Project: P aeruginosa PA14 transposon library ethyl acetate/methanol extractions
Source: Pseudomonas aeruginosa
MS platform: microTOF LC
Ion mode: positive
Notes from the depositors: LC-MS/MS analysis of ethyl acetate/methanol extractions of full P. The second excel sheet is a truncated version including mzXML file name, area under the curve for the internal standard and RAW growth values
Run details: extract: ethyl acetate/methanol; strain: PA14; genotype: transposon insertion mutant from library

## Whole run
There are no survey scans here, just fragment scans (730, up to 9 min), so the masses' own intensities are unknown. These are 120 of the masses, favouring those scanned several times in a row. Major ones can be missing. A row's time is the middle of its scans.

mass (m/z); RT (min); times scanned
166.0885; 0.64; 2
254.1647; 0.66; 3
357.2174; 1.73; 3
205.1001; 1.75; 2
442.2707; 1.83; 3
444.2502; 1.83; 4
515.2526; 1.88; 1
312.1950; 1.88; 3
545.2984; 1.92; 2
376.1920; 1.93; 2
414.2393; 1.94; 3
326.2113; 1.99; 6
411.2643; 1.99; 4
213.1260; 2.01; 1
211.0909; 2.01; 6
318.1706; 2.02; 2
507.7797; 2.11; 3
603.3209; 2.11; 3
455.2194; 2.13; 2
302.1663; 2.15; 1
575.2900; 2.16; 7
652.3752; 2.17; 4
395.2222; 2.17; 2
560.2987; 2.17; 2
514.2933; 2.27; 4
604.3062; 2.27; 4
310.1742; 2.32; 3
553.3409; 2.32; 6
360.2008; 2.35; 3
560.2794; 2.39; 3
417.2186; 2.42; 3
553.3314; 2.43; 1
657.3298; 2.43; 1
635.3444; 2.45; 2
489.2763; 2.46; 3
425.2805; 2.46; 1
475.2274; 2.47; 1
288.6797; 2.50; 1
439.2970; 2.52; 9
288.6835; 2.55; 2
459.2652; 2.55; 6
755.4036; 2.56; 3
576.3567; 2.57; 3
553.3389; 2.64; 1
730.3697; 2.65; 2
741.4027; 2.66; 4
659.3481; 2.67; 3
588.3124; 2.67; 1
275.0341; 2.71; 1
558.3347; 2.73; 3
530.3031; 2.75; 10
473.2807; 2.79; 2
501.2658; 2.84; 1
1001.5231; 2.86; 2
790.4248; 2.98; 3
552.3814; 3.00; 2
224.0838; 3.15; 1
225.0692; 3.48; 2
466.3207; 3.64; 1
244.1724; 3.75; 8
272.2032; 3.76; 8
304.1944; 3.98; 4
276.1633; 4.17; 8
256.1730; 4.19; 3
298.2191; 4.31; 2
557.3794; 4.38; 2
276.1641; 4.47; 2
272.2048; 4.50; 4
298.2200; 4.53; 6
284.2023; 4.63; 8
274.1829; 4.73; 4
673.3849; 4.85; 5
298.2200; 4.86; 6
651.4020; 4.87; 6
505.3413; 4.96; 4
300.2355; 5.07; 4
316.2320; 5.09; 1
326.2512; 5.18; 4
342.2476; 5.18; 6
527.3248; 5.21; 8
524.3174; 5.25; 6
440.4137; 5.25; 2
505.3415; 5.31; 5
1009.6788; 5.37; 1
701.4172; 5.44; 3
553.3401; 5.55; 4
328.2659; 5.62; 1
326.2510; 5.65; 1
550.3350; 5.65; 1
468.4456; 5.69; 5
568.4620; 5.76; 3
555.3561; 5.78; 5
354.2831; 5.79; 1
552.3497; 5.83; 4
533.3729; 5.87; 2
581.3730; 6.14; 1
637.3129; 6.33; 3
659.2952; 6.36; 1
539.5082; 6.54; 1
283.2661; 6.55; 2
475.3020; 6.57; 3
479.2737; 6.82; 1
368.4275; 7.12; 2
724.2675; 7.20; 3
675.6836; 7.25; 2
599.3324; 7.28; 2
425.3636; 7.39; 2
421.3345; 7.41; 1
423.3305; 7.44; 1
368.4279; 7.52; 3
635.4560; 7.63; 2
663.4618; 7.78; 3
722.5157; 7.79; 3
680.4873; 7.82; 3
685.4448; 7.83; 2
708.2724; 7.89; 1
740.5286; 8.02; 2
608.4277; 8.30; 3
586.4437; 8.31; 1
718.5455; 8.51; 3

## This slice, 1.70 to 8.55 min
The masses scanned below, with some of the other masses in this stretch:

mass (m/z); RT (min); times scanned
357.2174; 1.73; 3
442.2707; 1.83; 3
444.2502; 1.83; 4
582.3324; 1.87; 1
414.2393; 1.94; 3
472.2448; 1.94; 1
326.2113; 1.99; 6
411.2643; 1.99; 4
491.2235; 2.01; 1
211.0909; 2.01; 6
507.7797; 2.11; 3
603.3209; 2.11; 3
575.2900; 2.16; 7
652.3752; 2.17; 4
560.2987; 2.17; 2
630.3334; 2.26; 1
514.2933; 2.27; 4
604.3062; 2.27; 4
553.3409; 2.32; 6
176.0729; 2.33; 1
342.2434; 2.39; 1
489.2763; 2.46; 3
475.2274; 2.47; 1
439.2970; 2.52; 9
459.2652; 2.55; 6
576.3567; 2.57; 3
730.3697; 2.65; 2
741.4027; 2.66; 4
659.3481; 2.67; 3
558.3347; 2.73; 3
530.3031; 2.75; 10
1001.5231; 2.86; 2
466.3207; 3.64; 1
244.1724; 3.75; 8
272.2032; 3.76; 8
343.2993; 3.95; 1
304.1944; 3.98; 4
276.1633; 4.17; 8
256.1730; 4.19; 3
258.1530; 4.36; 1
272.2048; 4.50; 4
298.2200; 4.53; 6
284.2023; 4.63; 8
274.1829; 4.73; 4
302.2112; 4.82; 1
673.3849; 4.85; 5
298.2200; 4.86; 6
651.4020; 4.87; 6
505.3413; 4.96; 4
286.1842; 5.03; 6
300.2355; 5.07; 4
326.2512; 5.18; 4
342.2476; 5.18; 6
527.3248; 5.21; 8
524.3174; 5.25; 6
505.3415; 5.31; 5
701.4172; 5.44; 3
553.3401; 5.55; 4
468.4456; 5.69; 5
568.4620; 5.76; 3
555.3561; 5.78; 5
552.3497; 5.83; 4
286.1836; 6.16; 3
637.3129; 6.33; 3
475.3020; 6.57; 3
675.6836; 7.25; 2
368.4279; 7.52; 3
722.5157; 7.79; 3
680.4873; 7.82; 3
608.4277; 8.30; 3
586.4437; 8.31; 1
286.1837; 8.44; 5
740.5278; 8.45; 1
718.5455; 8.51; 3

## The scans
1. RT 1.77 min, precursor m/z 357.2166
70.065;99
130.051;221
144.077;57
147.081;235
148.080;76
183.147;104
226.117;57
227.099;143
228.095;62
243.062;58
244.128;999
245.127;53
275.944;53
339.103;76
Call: C16H29N4O5+; most likely C16H28N4O5 as [M+H]+. No structure assigned.
Peak assignments: m/z 245.127 C14H17N2O2+; m/z 244.128 C10H18N3O4+; m/z 228.095 C9H14N3O4+; m/z 226.117 C10H16N3O3+; m/z 183.147 C10H19N2O+; m/z 147.081 C10H11O+; m/z 144.077 C5H10N3O2+; m/z 130.051 C5H8NO3+; m/z 70.065 C4H8N+
Structure candidates for C16H28N4O5 [M+H]+, most likely first: Ile-Pro-Gln, CCC(C)C(N)C(=O)N1CCCC1C(=O)NC(CCC(N)=O)C(=O)O (0.12); Leu-Pro-Gln, CC(C)CC(N)C(=O)N1CCCC1C(=O)NC(CCC(N)=O)C(=O)O (0.08); something else (0.80)

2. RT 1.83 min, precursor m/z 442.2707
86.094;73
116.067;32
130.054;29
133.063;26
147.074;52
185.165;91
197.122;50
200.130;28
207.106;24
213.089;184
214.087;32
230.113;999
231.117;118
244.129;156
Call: C20H36N5O6+; most likely C20H35N5O6 as [M+H]+. No structure assigned.
Peak assignments: m/z 244.129 C10H18N3O4+; m/z 230.113 C9H16N3O4+; m/z 197.122 C5H17N4O4+; m/z 185.165 C10H21N2O+
Structure candidates for C20H35N5O6 [M+H]+, most likely first: CCC(C)C(N)C(=O)NC(C(=O)N1CCCC1C(=O)NC(CC(N)=O)C(=O)O)C(C)C (in silico) (0.08); CC(C)CC(N)C(=O)NC(C(=O)N1CCCC1C(=O)NC(CC(N)=O)C(=O)O)C(C)C (in silico) (0.04); something else (0.88)

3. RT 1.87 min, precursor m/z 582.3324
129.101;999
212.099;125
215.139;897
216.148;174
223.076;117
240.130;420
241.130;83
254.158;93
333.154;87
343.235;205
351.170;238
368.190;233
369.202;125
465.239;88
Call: C26H44N7O8+; most likely C26H43N7O8 as [M+H]+. No structure assigned.
Peak assignments: m/z 465.239 C22H33N4O7+; m/z 351.170 C16H23N4O5+; m/z 240.130 C6H18N5O5+; m/z 216.148 C13H18N3+; m/z 215.139 C10H19N2O3+
Structure candidates for C26H43N7O8 [M+H]+, most likely first: CC(C)C(NC(=O)C1CCCN1C(=O)C(CCCCN)NC(=O)C(CCC(N)=O)NC(=O)C1CCC(=O)N1)C(=O)O (in silico) (0.17); something else (0.83)

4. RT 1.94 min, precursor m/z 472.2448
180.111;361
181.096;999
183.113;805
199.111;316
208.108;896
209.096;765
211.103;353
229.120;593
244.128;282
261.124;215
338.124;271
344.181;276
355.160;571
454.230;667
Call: C20H34N5O8+; most likely C20H33N5O8 as [M+H]+. No structure assigned.
Peak assignments: m/z 454.230 C20H32N5O7+; m/z 355.160 C15H23N4O6+; m/z 338.124 C16H20NO7+; m/z 261.124 C14H17N2O3+; m/z 211.103 C5H15N4O5+; m/z 209.096 C15H13O+; m/z 208.108 C10H14N3O2+; m/z 199.111 C14H15O+; m/z 183.113 C9H15N2O2+; m/z 181.096 C9H13N2O2+
Structure candidates for C20H33N5O8 [M+H]+, most likely first: CC(C)C(NC(=O)C(CCC(=O)O)NC(=O)C1CCCN1C(=O)C(N)CCC(N)=O)C(=O)O (in silico) (0.12); something else (0.88)

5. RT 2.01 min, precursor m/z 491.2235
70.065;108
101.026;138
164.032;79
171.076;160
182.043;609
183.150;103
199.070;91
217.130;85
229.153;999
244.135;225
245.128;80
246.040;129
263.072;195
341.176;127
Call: C20H35N4O8S+; most likely C20H34N4O8S as [M+H]+. No structure assigned.
Peak assignments: m/z 245.128 C14H17N2O2+; m/z 229.153 C11H21N2O3+; m/z 217.130 C8H17N4O3+; m/z 199.070 C8H11N2O4+; m/z 183.150 C10H19N2O+; m/z 171.076 C7H11N2O3+; m/z 70.065 C4H8N+

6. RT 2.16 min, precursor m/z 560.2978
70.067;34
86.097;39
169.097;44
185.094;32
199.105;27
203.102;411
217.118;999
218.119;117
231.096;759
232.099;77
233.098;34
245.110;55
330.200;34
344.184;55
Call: C24H42N5O10+; most likely C24H41N5O10 as [M+H]+. No structure assigned. Likely class: Polypeptides.
Peak assignments: m/z 344.184 C15H26N3O6+; m/z 217.118 C9H17N2O4+; m/z 203.102 C8H15N2O4+; m/z 169.097 C8H13N2O2+
Structure candidates for C24H41N5O10 [M+H]+, most likely first: CCC(C)C(NC(=O)C(CCC(=O)O)NC(=O)C(N)C(C)O)C(=O)N1CCCC1C(=O)NC(C(=O)O)C(C)O (in silico) (0.12); CC(C)CC(NC(=O)C(CCC(=O)O)NC(=O)C(N)C(C)O)C(=O)N1CCCC1C(=O)NC(C(=O)O)C(C)O (in silico) (0.07); something else (0.81)

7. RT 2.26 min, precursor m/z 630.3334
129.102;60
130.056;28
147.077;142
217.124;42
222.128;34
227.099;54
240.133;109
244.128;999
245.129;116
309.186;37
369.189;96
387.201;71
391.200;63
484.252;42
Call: C30H44N7O8+; most likely C30H43N7O8 as [M+H]+. No structure assigned. Likely class: Polypeptides.
Peak assignments: m/z 227.099 C5H15N4O6+; m/z 217.124 C14H17O2+; m/z 147.077 C5H11N2O3+; m/z 129.102 C6H13N2O+
Structure candidates for C30H43N7O8 [M+H]+, most likely first: NCCCCC(NC(=O)C1CCC(=O)N1)C(=O)NC(Cc1ccccc1)C(=O)N1CCCC1C(=O)NC(CCC(N)=O)C(=O)O (in silico) (0.23); something else (0.77)

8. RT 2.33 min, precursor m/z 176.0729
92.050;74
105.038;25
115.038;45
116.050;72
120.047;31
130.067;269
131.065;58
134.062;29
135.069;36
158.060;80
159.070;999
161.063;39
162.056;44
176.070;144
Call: C10H10NO2+; most likely C10H9NO2 as [M+H]+. No structure assigned.
Peak assignments: m/z 176.070 C10H10NO2+ (precursor); m/z 162.056 C9H8NO2+; m/z 158.060 C10H8NO+; m/z 130.067 C9H8N+; m/z 116.050 C8H6N+; m/z 92.050 C6H6N+
Structure candidates for C10H9NO2 [M+H]+, most likely first: Cc1cc(O)c2ccccc2[n+]1[O-] (in silico) (0.17); something else (0.83)

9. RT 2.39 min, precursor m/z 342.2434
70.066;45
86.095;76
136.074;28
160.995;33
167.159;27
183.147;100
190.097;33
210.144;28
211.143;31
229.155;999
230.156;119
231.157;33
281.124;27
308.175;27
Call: [M+H]+ of C17H31N3O4: diprotin A, CCC(C)C(N)C(=O)N1CCCC1C(=O)NC(C(=O)O)C(C)CC, or an isomer much like it. Likely class: Carboxylic acids and derivatives.
Peak assignments: m/z 229.155 C11H21N2O3+; m/z 183.147 C10H19N2O+; m/z 86.095 C5H12N+; m/z 70.066 C4H8N+
Structure candidates for C17H31N3O4 [M+H]+, most likely first: diprotin A, CCC(C)C(N)C(=O)N1CCCC1C(=O)NC(C(=O)O)C(C)CC (0.19); Leu-Pro-Ile, CCC(C)C(NC(=O)C1CCCN1C(=O)C(N)CC(C)C)C(=O)O (0.07); Ile-Pro-Leu, CCC(C)C(N)C(=O)N1CCCC1C(=O)NC(CC(C)C)C(=O)O (0.06); Leu-Pro-Leu, CC(C)CC(N)C(=O)N1CCCC1C(=O)NC(CC(C)C)C(=O)O (0.05); something else (0.63)

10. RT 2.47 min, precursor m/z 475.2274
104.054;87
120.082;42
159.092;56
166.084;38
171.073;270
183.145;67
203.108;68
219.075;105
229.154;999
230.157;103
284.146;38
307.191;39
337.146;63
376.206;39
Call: C20H35N4O7S+; most likely C20H34N4O7S as [M+H]+. No structure assigned.
Peak assignments: m/z 229.154 C11H21N2O3+; m/z 219.075 C11H11N2O3+; m/z 159.092 C10H11N2+; m/z 120.082 C8H10N+; m/z 104.054 C4H10NS+
Structure candidates for C20H34N4O7S [M+H]+, most likely first: CCC(C)C(NC(=O)C1CCCN1C(=O)C(CCSC)NC(=O)C(N)CC(=O)O)C(=O)O (in silico) (0.09); CSCCC(NC(=O)C(N)CC(=O)O)C(=O)N1CCCC1C(=O)NC(CC(C)C)C(=O)O (in silico) (0.03); something else (0.88)

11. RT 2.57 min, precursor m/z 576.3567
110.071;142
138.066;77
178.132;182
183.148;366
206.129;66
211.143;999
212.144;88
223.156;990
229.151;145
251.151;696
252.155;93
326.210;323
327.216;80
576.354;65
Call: C28H46N7O6+; most likely C28H45N7O6 as [M+H]+. No structure assigned. Likely class: Polypeptides.
Peak assignments: m/z 576.354 C28H46N7O6+ (precursor); m/z 211.143 C11H19N2O2+; m/z 206.129 C11H16N3O+; m/z 183.148 C10H19N2O+; m/z 138.066 C6H8N3O+; m/z 110.071 C5H8N3+
Structure candidates for C28H45N7O6 [M+H]+, most likely first: CC(C)CC(NC(=O)C1CCCN1C(=O)C(CC(C)C)NC(=O)C(N)Cc1cnc[nH]1)C(=O)N1CCCC1C(=O)O (0.13); CCC(C)C(NC(=O)C1CCCN1C(=O)C(NC(=O)C(N)Cc1cnc[nH]1)C(C)CC)C(=O)N1CCCC1C(=O)O (in silico) (0.04); CCC(C)C(NC(=O)C(N)Cc1cnc[nH]1)C(=O)N1CCCC1C(=O)NC(CC(C)C)C(=O)N1CCCC1C(=O)O (in silico) (0.03); something else (0.80)

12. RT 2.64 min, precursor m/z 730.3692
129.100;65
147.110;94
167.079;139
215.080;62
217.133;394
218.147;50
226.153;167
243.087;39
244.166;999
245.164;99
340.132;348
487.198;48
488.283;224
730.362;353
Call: C35H52N7O8S+; most likely C35H51N7O8S as [M+H]+. No structure assigned. Likely class: Polypeptides.
Peak assignments: m/z 730.362 C35H52N7O8S+ (precursor); m/z 245.164 C15H21N2O+; m/z 244.166 C11H22N3O3+; m/z 217.133 C13H17N2O+
Structure candidates for C35H51N7O8S [M+H]+, most likely first: CSCCC(NC(=O)C1CCC(=O)N1)C(=O)N1CCCC1C(=O)NC(Cc1ccccc1)C(=O)N1CCCC1C(=O)NC(CCCCN)C(=O)O (in silico) (0.22); something else (0.78)

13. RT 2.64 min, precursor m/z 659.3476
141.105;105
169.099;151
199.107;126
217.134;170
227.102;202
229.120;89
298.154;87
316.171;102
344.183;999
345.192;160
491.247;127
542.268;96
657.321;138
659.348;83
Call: C32H47N6O9+; most likely C32H46N6O9 as [M+H]+. No structure assigned. Likely class: Carboxylic acids and derivatives.
Peak assignments: m/z 217.134 C13H17N2O+; m/z 199.107 C9H15N2O3+; m/z 169.099 C13H13+
Structure candidates for C32H46N6O9 [M+H]+, most likely first: CC(N)C(=O)N1CCCC1C(=O)NC(Cc1ccccc1)C(=O)N1CCCC1C(=O)NC(CCC(=O)O)C(=O)NC(C(=O)O)C(C)C (in silico) (0.22); something else (0.78)

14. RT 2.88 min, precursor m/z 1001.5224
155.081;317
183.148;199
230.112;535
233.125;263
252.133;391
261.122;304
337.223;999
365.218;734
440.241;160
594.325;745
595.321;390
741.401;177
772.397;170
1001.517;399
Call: C50H69N10O12+; most likely C50H68N10O12 as [M+H]+. No structure assigned.
Peak assignments: m/z 1001.517 C50H69N10O12+ (precursor); m/z 183.148 C10H19N2O+; m/z 155.081 C7H11N2O2+
Structure candidates for C50H68N10O12 [M+H]+, most likely first: CCC(C)C(NC(=O)C1CCCN1C(=O)CNC(=O)C1CCCN1C(=O)C(Cc1ccccc1)NC(=O)C1CCCN1C(=O)C(N)Cc1ccc(O)cc1)C(=O)N1CCCC1C(=O)NC(CC(N)=O)C(=O)O (0.48); something else (0.52)

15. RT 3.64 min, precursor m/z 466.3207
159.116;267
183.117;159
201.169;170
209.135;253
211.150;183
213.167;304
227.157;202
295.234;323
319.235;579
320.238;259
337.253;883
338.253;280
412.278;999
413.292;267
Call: [M+H]+ of C26H43NO6: glycocholic acid, CC(CCC(=O)NCC(=O)O)C1CCC2C3C(O)CC4CC(O)CCC4(C)C3CC(O)C12C, or an isomer much like it. Likely class: Steroids and steroid derivatives.
Peak assignments: m/z 413.292 C23H41O6+; m/z 338.253 C16H36NO6+; m/z 337.253 C24H33O+; m/z 211.150 C16H19+; m/z 183.117 C14H15+; m/z 159.116 C12H15+
Structure candidates for C26H43NO6 [M+H]+, most likely first: glycocholic acid, CC(CCC(=O)NCC(=O)O)C1CCC2C3C(O)CC4CC(O)CCC4(C)C3CC(O)C12C (0.48); CC(CCC(=O)NCC(=O)O)C1CCC2C3(O)CCC4CC(O)CCC4(C)C3CC(O)C12C (0.09); CC(CCC(=O)NCC(=O)O)C1CCC2C3CC(O)C4CC(O)CCC4(C)C3CC(O)C12C (0.04); something else (0.39)

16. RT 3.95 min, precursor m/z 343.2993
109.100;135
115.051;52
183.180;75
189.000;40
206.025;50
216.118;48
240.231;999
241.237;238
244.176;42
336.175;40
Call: Composition C19H39N2O3+; not identified further. Likely class: Carboxylic acids and derivatives.
Peak assignments: m/z 240.231 C15H30NO+; m/z 115.051 C4H7N2O2+; m/z 109.100 C8H13+

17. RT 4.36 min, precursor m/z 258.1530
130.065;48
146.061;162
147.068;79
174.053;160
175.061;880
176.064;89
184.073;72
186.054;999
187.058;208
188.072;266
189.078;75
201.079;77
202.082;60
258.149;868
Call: C16H20NO2+; most likely C16H19NO2 as [M+H]+. No structure assigned. Likely class: Quinolines and derivatives.
Peak assignments: m/z 188.072 C11H10NO2+; m/z 186.054 C11H8NO2+; m/z 146.061 C9H8NO+; m/z 130.065 C9H8N+
Structure candidates for C16H19NO2 [M+H]+, most likely first: CCCCCC=Cc1[nH]c2ccccc2c(=O)c1O (in silico) (0.11); 3-[(E)-hept-2-enyl]-1-hydroxyquinolin-4-one, CCCCC=CCc1cn(O)c2ccccc2c1=O (0.10); something else (0.79)

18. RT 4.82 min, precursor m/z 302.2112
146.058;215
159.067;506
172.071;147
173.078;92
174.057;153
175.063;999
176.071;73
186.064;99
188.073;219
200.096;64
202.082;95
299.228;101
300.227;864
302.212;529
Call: C19H28NO2+; most likely C19H27NO2 as [M+H]+. No structure assigned. Likely class: Quinolines and derivatives.
Peak assignments: m/z 302.212 C19H28NO2+ (precursor); m/z 188.073 C11H10NO2+; m/z 176.071 C10H10NO2+; m/z 146.058 C9H8NO+

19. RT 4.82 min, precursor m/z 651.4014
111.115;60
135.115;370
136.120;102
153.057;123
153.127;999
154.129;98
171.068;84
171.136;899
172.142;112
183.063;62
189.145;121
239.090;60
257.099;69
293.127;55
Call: Composition C32H59O13+; not identified further. Likely class: Fatty Acyls.
Peak assignments: m/z 257.099 C12H17O6+; m/z 239.090 C12H15O5+; m/z 153.127 C10H17O+; m/z 135.115 C10H15+; m/z 111.115 C8H15+

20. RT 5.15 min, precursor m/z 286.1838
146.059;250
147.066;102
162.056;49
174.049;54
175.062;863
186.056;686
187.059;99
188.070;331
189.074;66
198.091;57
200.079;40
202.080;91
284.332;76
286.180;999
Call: C18H24NO2+; most likely C18H23NO2 as [M+H]+. No structure assigned. Likely class: Quinolines and derivatives.
Peak assignments: m/z 286.180 C18H24NO2+ (precursor); m/z 198.091 C13H12NO+; m/z 188.070 C11H10NO2+; m/z 186.056 C11H8NO2+; m/z 162.056 C9H8NO2+; m/z 146.059 C9H8NO+
Structure candidates for C18H23NO2 [M+H]+, most likely first: 1-hydroxy-2-(non-1-en-1-yl)quinolin-4-one, CCCCCCCC=Cc1cc(=O)c2ccccc2n1O (0.25); CCCCCCCC=Cc1[nH]c2ccccc2c(=O)c1O (in silico) (0.09); something else (0.66)

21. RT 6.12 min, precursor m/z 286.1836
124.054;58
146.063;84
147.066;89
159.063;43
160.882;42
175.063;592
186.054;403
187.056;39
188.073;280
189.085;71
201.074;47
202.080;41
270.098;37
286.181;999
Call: C18H24NO2+; most likely C18H23NO2 as [M+H]+. No structure assigned. Likely class: Quinolines and derivatives.
Peak assignments: m/z 286.181 C18H24NO2+ (precursor); m/z 188.073 C11H10NO2+; m/z 186.054 C11H8NO2+
Structure candidates for C18H23NO2 [M+H]+, most likely first: 1-hydroxy-2-(non-1-en-1-yl)quinolin-4-one, CCCCCCCC=Cc1cc(=O)c2ccccc2n1O (0.25); CCCCCCCC=Cc1[nH]c2ccccc2c(=O)c1O (in silico) (0.09); something else (0.66)

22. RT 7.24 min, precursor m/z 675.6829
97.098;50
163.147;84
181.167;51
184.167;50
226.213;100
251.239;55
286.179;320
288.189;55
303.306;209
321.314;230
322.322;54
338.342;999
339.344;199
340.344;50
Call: Composition C44H87N2O2+; not identified further.
Peak assignments: m/z 338.342 C22H44NO+; m/z 321.314 C22H41O+; m/z 303.306 C22H39+; m/z 251.239 C17H31O+; m/z 184.167 C11H22NO+; m/z 163.147 C12H19+

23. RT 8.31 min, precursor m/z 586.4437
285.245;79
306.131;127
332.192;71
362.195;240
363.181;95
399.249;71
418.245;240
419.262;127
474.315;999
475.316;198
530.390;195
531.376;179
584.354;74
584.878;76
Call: Best ion formula, uncertain: C36H61NO3P+. This scan alone may not settle the call.

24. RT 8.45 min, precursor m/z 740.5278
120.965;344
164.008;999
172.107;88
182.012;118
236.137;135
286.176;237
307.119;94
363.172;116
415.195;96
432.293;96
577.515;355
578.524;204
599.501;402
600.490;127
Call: Best ion formula, uncertain: C39H76NNaO8P+. This scan alone may not settle the call.
Peak assignments: m/z 599.501 C37H68NaO4+; m/z 164.008 C2H8NNaO4P+

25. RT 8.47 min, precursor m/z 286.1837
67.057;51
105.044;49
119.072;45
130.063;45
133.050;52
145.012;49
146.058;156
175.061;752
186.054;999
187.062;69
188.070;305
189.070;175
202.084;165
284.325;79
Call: Reads as calcium adduct ion (CaC15H29NNa+).

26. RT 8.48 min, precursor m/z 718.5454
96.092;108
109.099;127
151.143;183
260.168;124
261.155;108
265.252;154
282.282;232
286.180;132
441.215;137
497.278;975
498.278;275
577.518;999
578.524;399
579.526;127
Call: Best ion formula, uncertain: C39H77NO8P+. Likely class: Glycerophospholipids.
Peak assignments: m/z 577.518 C37H69O4+; m/z 282.282 C18H36NO+; m/z 265.252 C18H33O+

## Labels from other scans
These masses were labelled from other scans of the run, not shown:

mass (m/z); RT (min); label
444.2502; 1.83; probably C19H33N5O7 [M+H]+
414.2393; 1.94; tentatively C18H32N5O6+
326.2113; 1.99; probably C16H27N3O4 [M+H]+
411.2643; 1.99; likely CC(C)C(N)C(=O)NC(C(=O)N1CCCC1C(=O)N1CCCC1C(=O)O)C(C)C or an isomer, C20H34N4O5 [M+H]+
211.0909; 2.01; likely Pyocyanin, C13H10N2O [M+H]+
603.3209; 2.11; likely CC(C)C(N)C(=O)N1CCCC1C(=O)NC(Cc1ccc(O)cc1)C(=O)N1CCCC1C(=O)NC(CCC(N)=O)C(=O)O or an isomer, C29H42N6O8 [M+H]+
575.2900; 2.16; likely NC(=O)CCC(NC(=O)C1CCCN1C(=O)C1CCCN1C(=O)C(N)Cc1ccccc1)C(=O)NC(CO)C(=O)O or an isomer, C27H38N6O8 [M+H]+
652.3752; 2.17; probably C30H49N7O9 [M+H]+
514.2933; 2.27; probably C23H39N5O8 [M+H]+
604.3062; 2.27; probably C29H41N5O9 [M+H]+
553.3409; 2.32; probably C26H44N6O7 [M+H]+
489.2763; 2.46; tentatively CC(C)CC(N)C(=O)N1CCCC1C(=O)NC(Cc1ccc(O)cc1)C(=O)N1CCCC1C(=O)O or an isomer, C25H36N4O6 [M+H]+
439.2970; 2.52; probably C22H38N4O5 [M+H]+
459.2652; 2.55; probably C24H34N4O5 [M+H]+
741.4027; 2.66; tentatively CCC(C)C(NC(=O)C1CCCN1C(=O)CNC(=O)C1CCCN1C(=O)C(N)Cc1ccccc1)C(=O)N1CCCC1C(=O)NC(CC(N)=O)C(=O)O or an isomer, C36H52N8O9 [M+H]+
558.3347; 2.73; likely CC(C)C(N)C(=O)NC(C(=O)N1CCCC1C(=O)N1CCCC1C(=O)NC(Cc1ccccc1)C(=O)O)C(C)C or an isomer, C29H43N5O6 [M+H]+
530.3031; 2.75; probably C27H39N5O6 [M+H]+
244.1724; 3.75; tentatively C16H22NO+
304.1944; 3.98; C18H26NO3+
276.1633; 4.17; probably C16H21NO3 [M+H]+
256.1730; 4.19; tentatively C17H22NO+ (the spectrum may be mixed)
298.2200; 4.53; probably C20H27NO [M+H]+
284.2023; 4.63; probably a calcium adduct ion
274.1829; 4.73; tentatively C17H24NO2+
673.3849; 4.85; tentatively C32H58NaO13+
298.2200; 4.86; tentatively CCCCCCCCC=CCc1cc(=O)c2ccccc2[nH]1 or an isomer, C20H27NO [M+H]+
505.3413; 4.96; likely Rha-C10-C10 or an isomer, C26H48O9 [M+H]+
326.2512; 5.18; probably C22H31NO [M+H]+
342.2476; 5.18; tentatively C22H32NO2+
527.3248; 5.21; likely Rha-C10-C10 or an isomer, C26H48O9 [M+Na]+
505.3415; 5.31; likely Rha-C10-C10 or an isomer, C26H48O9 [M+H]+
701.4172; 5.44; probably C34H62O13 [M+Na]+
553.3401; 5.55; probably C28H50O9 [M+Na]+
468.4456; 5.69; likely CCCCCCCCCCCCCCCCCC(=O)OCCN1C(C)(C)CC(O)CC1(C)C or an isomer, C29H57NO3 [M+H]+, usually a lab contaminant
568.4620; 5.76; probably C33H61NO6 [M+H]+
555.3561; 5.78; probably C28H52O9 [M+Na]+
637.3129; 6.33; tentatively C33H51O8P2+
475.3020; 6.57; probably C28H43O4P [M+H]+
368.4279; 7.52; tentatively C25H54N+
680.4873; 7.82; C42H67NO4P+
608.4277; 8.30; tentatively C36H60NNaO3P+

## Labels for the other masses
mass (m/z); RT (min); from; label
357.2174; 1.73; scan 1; probably C16H28N4O5 [M+H]+
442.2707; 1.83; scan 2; probably C20H35N5O6 [M+H]+
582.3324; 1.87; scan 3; probably C26H43N7O8 [M+H]+
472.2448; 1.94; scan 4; probably C20H33N5O8 [M+H]+
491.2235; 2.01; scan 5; probably C20H34N4O8S [M+H]+
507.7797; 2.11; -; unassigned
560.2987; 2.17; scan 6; probably C24H41N5O10 [M+H]+
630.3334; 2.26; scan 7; probably C30H43N7O8 [M+H]+
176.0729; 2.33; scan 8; probably C10H9NO2 [M+H]+
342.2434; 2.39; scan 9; diprotin A or an isomer, C17H31N3O4 [M+H]+
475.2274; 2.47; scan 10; probably C20H34N4O7S [M+H]+
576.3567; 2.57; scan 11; probably C28H45N7O6 [M+H]+
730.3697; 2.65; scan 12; probably C35H51N7O8S [M+H]+
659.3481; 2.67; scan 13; probably C32H46N6O9 [M+H]+
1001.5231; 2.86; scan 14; probably C50H68N10O12 [M+H]+
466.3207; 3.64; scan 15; glycocholic acid or an isomer, C26H43NO6 [M+H]+
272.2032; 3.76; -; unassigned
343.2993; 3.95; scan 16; C19H39N2O3+
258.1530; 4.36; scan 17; probably C16H19NO2 [M+H]+
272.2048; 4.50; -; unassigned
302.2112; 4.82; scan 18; probably C19H27NO2 [M+H]+
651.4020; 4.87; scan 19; C32H59O13+
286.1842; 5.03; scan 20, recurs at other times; probably C18H23NO2 [M+H]+ (perhaps background, or a peak's tail)
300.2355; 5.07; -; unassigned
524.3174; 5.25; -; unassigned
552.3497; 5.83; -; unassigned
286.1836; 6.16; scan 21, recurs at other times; probably C18H23NO2 [M+H]+ (perhaps background, or a peak's tail)
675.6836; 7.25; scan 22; C44H87N2O2+
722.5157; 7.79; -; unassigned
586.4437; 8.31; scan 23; tentatively C36H61NO3P+
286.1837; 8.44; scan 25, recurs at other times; probably a calcium adduct ion (perhaps background, or a peak's tail)
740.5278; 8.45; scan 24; tentatively C39H76NNaO8P+
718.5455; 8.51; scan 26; tentatively C39H77NO8P+